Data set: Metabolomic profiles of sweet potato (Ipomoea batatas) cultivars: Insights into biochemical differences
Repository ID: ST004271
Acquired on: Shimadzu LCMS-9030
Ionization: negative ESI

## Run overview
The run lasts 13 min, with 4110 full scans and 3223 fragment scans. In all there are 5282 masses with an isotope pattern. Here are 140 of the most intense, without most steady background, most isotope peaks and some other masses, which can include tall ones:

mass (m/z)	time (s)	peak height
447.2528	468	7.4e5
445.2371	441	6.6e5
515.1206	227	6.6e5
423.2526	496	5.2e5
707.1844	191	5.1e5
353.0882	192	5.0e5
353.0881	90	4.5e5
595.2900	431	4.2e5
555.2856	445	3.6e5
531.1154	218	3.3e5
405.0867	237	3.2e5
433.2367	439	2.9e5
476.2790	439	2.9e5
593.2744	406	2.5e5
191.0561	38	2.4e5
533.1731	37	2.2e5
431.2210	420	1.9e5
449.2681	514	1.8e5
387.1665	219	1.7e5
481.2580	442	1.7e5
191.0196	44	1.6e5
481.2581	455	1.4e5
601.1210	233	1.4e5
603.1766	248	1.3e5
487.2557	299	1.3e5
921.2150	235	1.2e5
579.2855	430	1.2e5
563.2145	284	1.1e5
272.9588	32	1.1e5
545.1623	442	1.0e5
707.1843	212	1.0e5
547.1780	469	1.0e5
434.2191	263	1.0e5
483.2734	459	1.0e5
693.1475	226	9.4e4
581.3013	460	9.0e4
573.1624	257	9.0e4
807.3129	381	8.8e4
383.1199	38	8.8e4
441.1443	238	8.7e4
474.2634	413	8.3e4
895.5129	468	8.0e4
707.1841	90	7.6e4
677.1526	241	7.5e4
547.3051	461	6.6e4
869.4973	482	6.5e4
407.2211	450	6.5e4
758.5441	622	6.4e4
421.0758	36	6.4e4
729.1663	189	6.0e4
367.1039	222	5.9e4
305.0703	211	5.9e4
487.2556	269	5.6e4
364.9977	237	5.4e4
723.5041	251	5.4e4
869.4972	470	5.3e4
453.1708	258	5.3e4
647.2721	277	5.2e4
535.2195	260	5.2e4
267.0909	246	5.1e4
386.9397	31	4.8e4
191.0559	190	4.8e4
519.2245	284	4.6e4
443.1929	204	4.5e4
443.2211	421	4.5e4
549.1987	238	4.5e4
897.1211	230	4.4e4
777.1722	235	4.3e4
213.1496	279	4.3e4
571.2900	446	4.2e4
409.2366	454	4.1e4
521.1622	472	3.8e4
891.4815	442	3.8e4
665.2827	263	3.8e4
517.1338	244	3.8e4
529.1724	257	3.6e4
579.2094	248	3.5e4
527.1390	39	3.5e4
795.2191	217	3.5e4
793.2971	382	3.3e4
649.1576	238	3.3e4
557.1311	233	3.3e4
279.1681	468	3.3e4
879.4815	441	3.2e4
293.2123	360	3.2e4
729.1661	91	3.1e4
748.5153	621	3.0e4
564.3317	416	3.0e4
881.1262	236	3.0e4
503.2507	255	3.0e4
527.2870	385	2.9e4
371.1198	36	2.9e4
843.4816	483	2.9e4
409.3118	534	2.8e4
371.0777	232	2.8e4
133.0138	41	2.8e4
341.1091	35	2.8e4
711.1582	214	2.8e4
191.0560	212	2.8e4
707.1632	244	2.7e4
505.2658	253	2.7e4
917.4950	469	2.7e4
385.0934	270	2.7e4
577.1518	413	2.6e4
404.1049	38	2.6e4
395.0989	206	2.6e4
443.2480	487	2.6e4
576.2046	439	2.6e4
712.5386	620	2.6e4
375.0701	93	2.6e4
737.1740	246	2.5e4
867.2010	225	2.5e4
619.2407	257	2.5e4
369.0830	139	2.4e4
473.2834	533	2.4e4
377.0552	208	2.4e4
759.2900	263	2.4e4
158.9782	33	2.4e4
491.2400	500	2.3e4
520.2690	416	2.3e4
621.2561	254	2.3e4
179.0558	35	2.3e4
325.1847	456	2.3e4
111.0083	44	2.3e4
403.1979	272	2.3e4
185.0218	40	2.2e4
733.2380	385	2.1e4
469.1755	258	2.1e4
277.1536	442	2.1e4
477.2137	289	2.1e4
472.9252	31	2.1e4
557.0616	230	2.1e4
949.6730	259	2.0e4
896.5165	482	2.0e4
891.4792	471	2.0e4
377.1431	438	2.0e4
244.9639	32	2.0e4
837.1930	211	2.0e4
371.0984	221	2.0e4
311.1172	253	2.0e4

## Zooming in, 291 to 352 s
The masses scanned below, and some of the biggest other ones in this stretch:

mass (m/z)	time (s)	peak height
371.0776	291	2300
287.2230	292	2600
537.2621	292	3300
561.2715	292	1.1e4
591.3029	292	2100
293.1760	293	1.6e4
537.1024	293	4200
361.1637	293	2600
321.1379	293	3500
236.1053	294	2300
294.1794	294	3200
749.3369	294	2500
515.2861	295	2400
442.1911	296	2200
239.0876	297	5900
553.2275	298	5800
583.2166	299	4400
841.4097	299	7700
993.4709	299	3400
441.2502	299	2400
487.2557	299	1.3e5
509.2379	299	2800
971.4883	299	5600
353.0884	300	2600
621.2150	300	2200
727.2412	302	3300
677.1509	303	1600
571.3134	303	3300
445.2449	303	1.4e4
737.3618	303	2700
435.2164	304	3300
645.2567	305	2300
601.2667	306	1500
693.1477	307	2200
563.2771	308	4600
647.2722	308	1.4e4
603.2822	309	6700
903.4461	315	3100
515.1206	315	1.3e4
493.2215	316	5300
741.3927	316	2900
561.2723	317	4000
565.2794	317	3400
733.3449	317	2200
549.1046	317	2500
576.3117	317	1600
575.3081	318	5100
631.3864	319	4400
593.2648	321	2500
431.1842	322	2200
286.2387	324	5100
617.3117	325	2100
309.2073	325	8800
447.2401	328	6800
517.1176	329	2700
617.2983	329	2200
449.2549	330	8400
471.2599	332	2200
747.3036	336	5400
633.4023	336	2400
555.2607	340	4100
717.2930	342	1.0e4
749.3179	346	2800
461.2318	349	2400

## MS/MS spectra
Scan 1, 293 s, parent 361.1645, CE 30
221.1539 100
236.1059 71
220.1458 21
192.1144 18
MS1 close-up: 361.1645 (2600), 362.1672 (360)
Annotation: Best ion formula, uncertain: C18H26NaO6-. This ion alone may not settle the call. Confidence 0.64.
Peak assignments: 192.1144 C12H16O2-•; 220.1458 C14H20O2-•; 221.1539 C14H21O2-; 236.1059 C13H16O4-•

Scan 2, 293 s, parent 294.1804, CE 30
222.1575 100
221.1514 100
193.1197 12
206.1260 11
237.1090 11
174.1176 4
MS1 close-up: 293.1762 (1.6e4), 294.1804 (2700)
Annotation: Best ion formula, uncertain: C17H25O4-. What was isolated is the M+1 isotope of that ion.

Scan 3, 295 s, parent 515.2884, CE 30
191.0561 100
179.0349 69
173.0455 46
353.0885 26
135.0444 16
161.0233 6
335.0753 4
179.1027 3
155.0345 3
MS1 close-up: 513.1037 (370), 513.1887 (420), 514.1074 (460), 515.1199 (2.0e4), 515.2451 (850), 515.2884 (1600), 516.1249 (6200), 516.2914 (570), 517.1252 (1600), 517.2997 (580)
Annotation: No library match. Formula candidates: C26H43O10-, score 0.36; C27H39N4O6-, score 0.27. The spectrum may be mixed.

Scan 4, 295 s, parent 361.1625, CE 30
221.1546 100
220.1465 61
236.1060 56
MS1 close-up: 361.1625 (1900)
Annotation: Best ion formula, uncertain: C18H26NaO6-. This ion alone may not settle the call. Confidence 0.68.
Peak assignments: 220.1465 C14H20O2-•; 221.1546 C14H21O2-

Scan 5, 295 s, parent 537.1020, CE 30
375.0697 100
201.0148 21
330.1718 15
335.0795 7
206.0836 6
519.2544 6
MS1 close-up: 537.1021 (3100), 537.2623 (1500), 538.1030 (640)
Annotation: [M+Na-2H]- of C25H24O12, probably 3,4-di-O-caffeoylquinic acid, O=C(C=Cc1ccc(O)c(O)c1)OC1CC(O)(C(=O)O)CC(O)C1OC(=O)C=Cc1ccc(O)c(O)c1. Confidence 0.74. Class: Organooxygen compounds. This ion alone may not settle the call.
Peak assignments: 375.0697 C16H16NaO9-

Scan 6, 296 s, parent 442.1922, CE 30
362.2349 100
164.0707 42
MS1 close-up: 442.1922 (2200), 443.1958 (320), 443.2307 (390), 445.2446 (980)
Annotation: Best ion formula, uncertain: C21H32NO7S-. This scan alone may not settle the call.

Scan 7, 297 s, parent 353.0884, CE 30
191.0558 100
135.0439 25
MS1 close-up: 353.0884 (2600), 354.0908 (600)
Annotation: Ion formula C16H17O9-; adduct and structure open. Confidence 1.00. Class: Organooxygen compounds.
Peak assignments: 135.0439 C8H7O2-; 191.0558 C7H11O6-

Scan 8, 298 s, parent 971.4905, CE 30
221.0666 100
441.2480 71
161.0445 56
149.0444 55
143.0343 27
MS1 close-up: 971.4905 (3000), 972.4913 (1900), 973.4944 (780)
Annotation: Best ion formula, uncertain: C48H75O20-. This scan alone may not settle the call. Confidence 0.73.
Chance of each structure for C47H74O18 [M+HCOO]-: 26% Purpurea glycoside A, CC1OC(OC2C(C)OC(OC3CCC4(C)C(CCC5C4CCC4(C)C(C6=CC(=O)OC6)CCC54O)C3)CC2OC2CC(OC3OC(CO)C(O)C(O)C3O)C(O)C(C)O2)CC(O)C1O; 74% not listed
Peak assignments: 143.0343 C6H7O4-; 149.0444 C5H9O5-; 161.0445 C6H9O5-; 221.0666 C8H13O7-; 441.2480 C23H37O8-

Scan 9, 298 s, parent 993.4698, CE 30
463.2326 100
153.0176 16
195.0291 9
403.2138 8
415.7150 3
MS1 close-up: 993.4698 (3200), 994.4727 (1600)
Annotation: Best ion formula, uncertain: C48H74NaO20-. This ion alone may not settle the call. Confidence 0.73.
Peak assignments: 153.0176 C5H6NaO4-; 195.0291 C9H7O5-; 463.2326 C25H35O8-

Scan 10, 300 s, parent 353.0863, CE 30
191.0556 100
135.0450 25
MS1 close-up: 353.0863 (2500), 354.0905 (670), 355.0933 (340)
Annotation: [M-H]- of C16H18O9, probably Chlorogenic Acid, O=C(C=Cc1ccc(O)c(O)c1)OC1CC(O)(C(=O)O)CC(O)C1O. Confidence 0.88. Class: Organooxygen compounds.
Chance of each structure for C16H18O9 [M-H]-: 88% Chlorogenic Acid, O=C(C=Cc1ccc(O)c(O)c1)OC1CC(O)(C(=O)O)CC(O)C1O; 12% not listed
Peak assignments: 135.0450 C8H7O2- (*C=Cc1ccc(O)c(O)c1); 191.0556 C7H11O6- quinate

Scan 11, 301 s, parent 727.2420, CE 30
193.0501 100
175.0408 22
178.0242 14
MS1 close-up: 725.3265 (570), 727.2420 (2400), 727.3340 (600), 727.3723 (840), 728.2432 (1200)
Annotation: C40H39O13-; most likely C40H40O13 as [M-H]-. No structure assigned. This scan alone may not settle the call. Confidence 0.72.
Peak assignments: 193.0501 C10H9O4-

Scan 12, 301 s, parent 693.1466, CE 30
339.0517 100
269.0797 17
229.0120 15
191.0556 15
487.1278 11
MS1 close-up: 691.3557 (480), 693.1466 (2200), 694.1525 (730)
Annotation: C34H29O16-; most likely C34H30O16 as [M-H]-. No structure assigned. This scan alone may not settle the call. Confidence 0.89.
Peak assignments: 191.0556 C7H11O6-; 339.0517 C18H11O7-

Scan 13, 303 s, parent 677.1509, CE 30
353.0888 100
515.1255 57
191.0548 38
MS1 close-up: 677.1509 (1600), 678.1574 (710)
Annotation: Best ion formula, uncertain: C34H29O15-.

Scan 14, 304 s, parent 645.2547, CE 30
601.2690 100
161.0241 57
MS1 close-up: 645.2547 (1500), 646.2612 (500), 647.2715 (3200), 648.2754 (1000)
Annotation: Best ion formula, uncertain: C33H41O13-. This scan alone may not settle the call.

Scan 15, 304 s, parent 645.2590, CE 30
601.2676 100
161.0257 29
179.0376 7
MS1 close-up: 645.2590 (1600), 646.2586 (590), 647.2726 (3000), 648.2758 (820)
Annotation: Best ion formula, uncertain: C33H41O13-. This scan alone may not settle the call.

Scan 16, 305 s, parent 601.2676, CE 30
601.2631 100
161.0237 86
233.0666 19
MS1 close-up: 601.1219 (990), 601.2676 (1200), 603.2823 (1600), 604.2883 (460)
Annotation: Best ion formula, uncertain: C32H41O11-. This ion alone may not settle the call. Confidence 0.66.
Peak assignments: 161.0237 C9H5O3-; 233.0666 C9H13O7-; 601.2631 C32H41O11- (precursor)

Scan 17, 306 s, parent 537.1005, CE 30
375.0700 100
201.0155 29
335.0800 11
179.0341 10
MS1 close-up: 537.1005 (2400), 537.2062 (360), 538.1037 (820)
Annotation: [M+Na-2H]- of C25H24O12, probably 3,4-di-O-caffeoylquinic acid, O=C(C=Cc1ccc(O)c(O)c1)OC1CC(O)(C(=O)O)CC(O)C1OC(=O)C=Cc1ccc(O)c(O)c1. Confidence 0.71. Class: Organooxygen compounds. This ion alone may not settle the call.
Peak assignments: 179.0341 C9H7O4- caffeate

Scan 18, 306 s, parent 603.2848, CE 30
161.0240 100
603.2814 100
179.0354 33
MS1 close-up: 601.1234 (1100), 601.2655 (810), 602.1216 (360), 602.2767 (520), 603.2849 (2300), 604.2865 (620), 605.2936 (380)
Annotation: Best ion formula, uncertain: C32H43O11-. Confidence 0.68.
Peak assignments: 161.0240 C9H5O3-; 179.0354 C9H7O4-; 603.2814 C32H43O11- (precursor)

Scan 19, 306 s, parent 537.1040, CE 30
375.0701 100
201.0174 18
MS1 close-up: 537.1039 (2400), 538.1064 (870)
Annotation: [M+Na-2H]- of C25H24O12, probably 3,4-di-O-caffeoylquinic acid, O=C(C=Cc1ccc(O)c(O)c1)OC1CC(O)(C(=O)O)CC(O)C1OC(=O)C=Cc1ccc(O)c(O)c1. Confidence 0.71. Class: Organooxygen compounds. This ion alone may not settle the call.
Peak assignments: 201.0174 C9H6NaO4-

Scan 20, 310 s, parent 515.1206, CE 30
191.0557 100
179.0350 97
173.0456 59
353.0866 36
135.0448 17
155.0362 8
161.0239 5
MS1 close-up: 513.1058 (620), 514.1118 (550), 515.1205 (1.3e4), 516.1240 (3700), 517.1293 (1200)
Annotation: [M-H]- of C25H24O12, probably 3,4-di-O-caffeoylquinic acid, O=C(C=Cc1ccc(O)c(O)c1)OC1CC(O)(C(=O)O)CC(O)C1OC(=O)C=Cc1ccc(O)c(O)c1. Confidence 0.70. Class: Organooxygen compounds.
Chance of each structure for C25H24O12 [M-H]-: 70% 3,4-di-O-caffeoylquinic acid, O=C(C=Cc1ccc(O)c(O)c1)OC1CC(O)(C(=O)O)CC(O)C1OC(=O)C=Cc1ccc(O)c(O)c1; 5% Isochlorogenic acid A, O=C(C=Cc1ccc(O)c(O)c1)OC1CC(O)(C(=O)O)CC(OC(=O)C=Cc2ccc(O)c(O)c2)C1O; 25% not listed
Peak assignments: 135.0448 C8H7O2- (*C=Cc1ccc(O)c(O)c1); 161.0239 C9H5O3- (*C(=O)C=Cc1ccc(O)c(O)c1); 173.0456 C7H9O5-; 179.0350 C9H7O4- caffeate; 191.0557 C7H11O6- quinate; 353.0866 C16H17O9-

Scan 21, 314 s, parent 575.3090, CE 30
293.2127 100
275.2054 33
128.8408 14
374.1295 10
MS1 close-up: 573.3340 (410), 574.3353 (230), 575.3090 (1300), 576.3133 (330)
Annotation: Best ion formula, uncertain: C28H47O12-. Confidence 0.83.
Peak assignments: 293.2127 C18H29O3-

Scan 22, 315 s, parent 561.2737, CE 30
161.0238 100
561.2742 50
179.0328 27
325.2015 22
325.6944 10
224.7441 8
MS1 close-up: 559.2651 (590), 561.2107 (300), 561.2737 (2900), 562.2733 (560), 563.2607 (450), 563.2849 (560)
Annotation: Best ion formula, uncertain: C30H41O10-. This scan alone may not settle the call. Confidence 0.78.
Peak assignments: 161.0238 C9H5O3-; 325.2015 C18H29O5-; 561.2742 C30H41O10- (precursor)

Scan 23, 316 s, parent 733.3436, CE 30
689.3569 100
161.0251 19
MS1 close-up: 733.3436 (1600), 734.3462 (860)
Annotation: Best ion formula, uncertain: C32H58ClO16-. This ion alone may not settle the call.

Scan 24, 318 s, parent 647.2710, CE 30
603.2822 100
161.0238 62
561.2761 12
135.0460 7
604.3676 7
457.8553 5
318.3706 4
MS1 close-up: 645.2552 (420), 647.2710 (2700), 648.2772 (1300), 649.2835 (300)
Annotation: C33H43O13-; most likely C33H44O13 as [M-H]-. No structure assigned. Confidence 0.96.
Peak assignments: 161.0238 C9H5O3-; 603.2822 C32H43O11- (loss of CO2)

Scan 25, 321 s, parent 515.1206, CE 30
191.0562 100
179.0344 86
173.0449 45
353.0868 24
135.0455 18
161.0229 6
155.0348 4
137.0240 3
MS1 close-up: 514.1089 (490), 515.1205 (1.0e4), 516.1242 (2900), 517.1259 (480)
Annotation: [M-H]- of C25H24O12, probably 3,4-di-O-caffeoylquinic acid, O=C(C=Cc1ccc(O)c(O)c1)OC1CC(O)(C(=O)O)CC(O)C1OC(=O)C=Cc1ccc(O)c(O)c1. Confidence 0.70. Class: Organooxygen compounds.
Chance of each structure for C25H24O12 [M-H]-: 70% 3,4-di-O-caffeoylquinic acid, O=C(C=Cc1ccc(O)c(O)c1)OC1CC(O)(C(=O)O)CC(O)C1OC(=O)C=Cc1ccc(O)c(O)c1; 5% Isochlorogenic acid A, O=C(C=Cc1ccc(O)c(O)c1)OC1CC(O)(C(=O)O)CC(OC(=O)C=Cc2ccc(O)c(O)c2)C1O; 25% not listed
Peak assignments: 135.0455 C8H7O2- (*C=Cc1ccc(O)c(O)c1); 173.0449 C7H9O5-; 179.0344 C9H7O4- caffeate; 191.0562 C7H11O6- quinate; 353.0868 C16H17O9-

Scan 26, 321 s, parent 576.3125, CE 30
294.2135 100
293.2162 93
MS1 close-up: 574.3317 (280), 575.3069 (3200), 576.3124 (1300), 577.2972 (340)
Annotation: Ion formula C28H47O12-; adduct and structure open. What was isolated is the M+1 isotope of that ion.

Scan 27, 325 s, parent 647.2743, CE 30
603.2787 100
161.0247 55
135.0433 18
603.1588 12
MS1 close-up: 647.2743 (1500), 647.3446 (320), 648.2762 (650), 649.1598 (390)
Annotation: C33H43O13-; most likely C33H44O13 as [M-H]-. No structure assigned. Confidence 0.96.
Peak assignments: 161.0247 C9H5O3-; 603.2787 C32H43O11- (loss of CO2)

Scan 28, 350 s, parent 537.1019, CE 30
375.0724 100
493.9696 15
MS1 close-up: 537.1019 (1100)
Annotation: [M+Na-2H]- of C25H24O12, probably 3,4-di-O-caffeoylquinic acid, O=C(C=Cc1ccc(O)c(O)c1)OC1CC(O)(C(=O)O)CC(O)C1OC(=O)C=Cc1ccc(O)c(O)c1. Confidence 0.74. Class: Organooxygen compounds. This ion alone may not settle the call.
Peak assignments: 375.0724 C18H15O9-

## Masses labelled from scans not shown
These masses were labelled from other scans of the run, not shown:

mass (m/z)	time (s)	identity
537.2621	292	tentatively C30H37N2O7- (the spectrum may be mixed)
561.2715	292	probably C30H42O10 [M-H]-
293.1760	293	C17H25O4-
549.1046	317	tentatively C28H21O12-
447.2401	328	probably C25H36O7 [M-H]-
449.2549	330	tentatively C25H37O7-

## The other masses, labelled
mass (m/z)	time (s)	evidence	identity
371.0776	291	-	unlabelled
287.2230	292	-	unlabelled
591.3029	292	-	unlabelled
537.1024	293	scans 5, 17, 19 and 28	likely 3,4-di-O-caffeoylquinic acid, C25H24O12 [M+Na-2H]-
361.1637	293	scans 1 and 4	tentatively C18H26NaO6-
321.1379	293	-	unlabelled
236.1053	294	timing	probably an in-source fragment of the molecule that gives 361.1637 (tentatively C18H26NaO6-)
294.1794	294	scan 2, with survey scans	probably an isotope peak of 293.1760
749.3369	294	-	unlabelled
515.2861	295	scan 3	unlabelled
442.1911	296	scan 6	tentatively C21H32NO7S-
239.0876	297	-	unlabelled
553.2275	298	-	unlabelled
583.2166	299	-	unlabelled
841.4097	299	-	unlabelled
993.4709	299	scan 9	tentatively C48H74NaO20-
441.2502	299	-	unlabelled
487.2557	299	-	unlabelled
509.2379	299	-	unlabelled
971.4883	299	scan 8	tentatively C48H75O20-
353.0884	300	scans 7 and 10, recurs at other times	likely Chlorogenic Acid, C16H18O9 [M-H]- (perhaps background, or a peak's tail)
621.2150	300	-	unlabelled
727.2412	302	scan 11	probably C40H40O13 [M-H]-
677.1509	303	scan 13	tentatively C34H29O15-
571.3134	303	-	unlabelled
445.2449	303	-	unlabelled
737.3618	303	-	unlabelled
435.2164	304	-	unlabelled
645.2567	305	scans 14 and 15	tentatively C33H41O13-
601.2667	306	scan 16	tentatively C32H41O11-
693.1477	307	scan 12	probably C34H30O16 [M-H]-
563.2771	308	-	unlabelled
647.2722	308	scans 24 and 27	probably C33H44O13 [M-H]-
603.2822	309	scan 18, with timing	C32H43O11-, probably an in-source fragment of the molecule that gives 647.2722 (C33H44O13)
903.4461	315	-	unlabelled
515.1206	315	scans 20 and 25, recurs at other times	likely 3,4-di-O-caffeoylquinic acid, C25H24O12 [M-H]- (perhaps background, or a peak's tail)
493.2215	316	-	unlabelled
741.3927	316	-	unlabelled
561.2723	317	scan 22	tentatively C30H41O10-
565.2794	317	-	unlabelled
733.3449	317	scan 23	tentatively C32H58ClO16-
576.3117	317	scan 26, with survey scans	probably an isotope peak of 575.3081
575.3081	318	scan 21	tentatively C28H47O12-
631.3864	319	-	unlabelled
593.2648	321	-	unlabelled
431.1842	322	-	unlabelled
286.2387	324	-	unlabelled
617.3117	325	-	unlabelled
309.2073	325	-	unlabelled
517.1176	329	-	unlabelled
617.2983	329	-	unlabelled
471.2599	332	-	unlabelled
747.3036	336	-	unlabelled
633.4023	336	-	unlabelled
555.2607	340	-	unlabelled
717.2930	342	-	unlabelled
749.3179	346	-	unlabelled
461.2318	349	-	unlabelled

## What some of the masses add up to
- At 308 s, 2 masses probably come from one molecule, C33H44O13: 647.2722 [M-H]- and 603.2822 fragment.